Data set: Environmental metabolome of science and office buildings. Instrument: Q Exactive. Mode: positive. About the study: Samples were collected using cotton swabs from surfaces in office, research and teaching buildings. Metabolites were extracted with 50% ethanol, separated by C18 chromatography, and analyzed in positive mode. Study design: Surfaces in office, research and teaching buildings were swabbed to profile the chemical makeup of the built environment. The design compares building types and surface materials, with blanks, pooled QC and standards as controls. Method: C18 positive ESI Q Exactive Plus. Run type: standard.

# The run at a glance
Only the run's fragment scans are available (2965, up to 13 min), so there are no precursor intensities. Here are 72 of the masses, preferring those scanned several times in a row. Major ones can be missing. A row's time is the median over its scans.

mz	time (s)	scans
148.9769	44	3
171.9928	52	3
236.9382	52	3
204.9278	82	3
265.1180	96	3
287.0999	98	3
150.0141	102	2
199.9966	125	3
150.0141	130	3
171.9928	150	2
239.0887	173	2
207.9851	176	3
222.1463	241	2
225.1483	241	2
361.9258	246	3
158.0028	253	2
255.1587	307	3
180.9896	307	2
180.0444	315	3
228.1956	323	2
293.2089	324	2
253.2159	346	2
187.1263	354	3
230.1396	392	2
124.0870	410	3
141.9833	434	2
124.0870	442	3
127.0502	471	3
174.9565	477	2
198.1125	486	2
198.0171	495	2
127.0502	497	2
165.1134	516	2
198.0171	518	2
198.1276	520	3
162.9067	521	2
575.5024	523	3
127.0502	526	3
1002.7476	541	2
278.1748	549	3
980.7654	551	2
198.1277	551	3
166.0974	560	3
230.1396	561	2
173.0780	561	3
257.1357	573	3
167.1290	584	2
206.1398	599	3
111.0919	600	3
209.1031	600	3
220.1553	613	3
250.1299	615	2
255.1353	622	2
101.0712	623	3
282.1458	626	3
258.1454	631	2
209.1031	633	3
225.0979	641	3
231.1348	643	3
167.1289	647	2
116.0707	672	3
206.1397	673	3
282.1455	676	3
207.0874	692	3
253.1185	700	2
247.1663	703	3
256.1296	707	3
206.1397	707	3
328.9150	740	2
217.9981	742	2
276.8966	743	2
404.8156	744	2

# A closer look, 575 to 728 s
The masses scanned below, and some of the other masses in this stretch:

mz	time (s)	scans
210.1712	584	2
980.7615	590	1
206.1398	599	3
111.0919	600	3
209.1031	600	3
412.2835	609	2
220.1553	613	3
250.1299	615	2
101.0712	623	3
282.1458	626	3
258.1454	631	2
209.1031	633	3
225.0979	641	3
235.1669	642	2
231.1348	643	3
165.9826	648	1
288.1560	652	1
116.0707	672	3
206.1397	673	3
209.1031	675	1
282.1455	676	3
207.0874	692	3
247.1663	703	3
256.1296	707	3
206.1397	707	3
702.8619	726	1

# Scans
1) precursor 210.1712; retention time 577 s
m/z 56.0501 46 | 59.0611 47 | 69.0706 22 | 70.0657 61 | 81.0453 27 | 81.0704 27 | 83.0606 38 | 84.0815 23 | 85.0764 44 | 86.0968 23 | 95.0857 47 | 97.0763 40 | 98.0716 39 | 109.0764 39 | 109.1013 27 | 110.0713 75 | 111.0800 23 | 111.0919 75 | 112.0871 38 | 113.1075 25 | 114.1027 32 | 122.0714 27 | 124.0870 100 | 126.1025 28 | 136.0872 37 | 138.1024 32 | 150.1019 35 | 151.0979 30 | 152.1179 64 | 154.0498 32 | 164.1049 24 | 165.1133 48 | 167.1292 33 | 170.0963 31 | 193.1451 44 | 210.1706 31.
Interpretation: Fragments: 124.0870 C6H10N3+, 110.0713 C5H8N3+. C10H20N5+ fits the precursor's mass; [M+H]+ of C10H19N5. Structure not assigned.

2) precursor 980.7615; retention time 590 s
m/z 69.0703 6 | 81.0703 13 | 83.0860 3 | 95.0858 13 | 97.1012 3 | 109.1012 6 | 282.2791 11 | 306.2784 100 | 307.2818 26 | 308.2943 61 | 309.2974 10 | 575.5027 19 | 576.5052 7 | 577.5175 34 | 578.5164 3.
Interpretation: Low-mass fragments fit 109.1012 C8H13+, 95.0858 C7H11+, 81.0703 C6H9+, 69.0703 C5H9+.

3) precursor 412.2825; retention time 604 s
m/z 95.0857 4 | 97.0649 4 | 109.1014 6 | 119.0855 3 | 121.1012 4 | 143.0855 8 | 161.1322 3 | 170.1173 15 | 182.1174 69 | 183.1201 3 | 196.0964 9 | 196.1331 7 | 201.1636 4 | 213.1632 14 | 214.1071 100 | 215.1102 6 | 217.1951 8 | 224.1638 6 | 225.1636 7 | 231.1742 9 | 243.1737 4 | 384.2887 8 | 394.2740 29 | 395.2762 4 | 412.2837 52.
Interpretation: Neutral losses: H2O to 394.2740. Assigned ions: 394.2740 C26H36NO2+, 182.1174 C10H16NO2+, 170.1173 C9H16NO2+. Composition C26H38NO3+; not identified further. Class: Prenol lipids.

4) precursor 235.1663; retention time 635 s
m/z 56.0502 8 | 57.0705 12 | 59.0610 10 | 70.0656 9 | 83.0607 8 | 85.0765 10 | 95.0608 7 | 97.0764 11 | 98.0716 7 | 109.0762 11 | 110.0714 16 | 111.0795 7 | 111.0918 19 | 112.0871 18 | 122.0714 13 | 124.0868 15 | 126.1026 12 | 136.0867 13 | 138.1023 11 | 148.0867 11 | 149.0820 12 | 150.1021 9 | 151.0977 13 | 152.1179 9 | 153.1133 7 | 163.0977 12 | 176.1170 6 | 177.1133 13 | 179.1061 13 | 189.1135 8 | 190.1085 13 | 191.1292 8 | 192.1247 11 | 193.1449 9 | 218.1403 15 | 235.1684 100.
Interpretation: Composition C11H19N6+; not identified further. Another ion of the same compound would help confirm this.

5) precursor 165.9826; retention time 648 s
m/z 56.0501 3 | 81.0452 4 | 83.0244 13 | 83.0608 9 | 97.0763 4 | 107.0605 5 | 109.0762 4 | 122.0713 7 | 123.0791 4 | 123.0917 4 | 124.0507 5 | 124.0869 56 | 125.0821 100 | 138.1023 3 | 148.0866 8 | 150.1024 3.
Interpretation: Unassigned.

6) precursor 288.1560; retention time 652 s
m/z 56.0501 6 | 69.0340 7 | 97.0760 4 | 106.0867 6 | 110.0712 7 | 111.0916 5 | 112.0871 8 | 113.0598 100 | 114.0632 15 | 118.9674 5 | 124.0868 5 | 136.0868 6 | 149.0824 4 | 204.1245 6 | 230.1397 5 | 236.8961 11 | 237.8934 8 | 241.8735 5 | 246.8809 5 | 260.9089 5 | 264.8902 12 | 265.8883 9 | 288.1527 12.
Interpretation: Low-mass fragments fit 136.0868 C7H10N3+, 112.0871 C5H10N3+, 110.0712 C5H8N3+, 106.0867 C4H12NO2+, 69.0340 C4H5O+.

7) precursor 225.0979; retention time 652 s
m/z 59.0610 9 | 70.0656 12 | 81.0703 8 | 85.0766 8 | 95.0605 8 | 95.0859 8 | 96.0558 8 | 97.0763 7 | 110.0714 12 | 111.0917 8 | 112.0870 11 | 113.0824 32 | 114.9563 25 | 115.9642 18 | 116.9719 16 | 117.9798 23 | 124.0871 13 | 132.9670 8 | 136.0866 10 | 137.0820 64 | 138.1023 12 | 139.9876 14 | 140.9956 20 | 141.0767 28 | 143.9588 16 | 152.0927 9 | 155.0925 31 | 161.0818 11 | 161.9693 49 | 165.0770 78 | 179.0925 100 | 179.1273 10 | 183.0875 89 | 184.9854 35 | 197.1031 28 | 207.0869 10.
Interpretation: Fragments: 183.0875 C7H11N4O2+, 179.0925 C8H11N4O+. Ion C9H13N4O3+, likely [M+H]+ of C9H12N4O3; structure open.

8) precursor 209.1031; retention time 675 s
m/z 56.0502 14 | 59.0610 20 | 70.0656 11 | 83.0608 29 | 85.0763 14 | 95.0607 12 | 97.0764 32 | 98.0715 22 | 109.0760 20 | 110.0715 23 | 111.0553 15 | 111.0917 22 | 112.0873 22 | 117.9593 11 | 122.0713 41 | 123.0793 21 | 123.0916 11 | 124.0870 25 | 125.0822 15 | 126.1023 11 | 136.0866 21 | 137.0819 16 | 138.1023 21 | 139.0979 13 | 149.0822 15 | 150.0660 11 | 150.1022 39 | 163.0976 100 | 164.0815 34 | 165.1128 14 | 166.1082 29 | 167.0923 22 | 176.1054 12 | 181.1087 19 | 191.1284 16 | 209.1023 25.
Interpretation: Ion formula probably C9H13N4O2+.

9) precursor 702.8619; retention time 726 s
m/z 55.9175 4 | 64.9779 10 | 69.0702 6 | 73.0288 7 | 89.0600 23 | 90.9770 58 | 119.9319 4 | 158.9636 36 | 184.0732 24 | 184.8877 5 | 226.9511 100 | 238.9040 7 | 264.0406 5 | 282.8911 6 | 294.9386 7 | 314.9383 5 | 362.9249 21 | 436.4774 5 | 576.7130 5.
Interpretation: Low-mass fragments fit 89.0600 C4H9O2+, 73.0288 C3H5O2+, 69.0702 C5H9+. Commonly read as 89.0600 (polyethylene glycol unit), though other structures fit.

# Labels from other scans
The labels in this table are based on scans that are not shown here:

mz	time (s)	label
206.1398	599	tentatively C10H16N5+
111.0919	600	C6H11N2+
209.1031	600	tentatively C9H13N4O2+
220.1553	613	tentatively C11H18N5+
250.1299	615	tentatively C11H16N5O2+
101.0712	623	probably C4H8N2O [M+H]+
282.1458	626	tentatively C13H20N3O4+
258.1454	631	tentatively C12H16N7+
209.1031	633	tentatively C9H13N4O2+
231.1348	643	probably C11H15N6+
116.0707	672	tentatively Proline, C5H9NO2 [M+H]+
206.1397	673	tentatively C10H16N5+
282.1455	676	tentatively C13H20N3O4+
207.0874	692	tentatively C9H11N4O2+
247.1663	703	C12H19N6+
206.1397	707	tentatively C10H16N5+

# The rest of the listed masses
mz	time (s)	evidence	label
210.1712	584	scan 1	probably C10H19N5 [M+H]+
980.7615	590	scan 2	unlabelled
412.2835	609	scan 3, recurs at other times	C26H38NO3+ (perhaps background, or a peak's tail)
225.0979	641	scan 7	probably C9H12N4O3 [M+H]+
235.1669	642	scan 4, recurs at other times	probably C11H19N6+ (perhaps background, or a peak's tail)
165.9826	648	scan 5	unlabelled
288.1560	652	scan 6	unlabelled
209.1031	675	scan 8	tentatively C9H13N4O2+
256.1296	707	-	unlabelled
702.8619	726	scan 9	unlabelled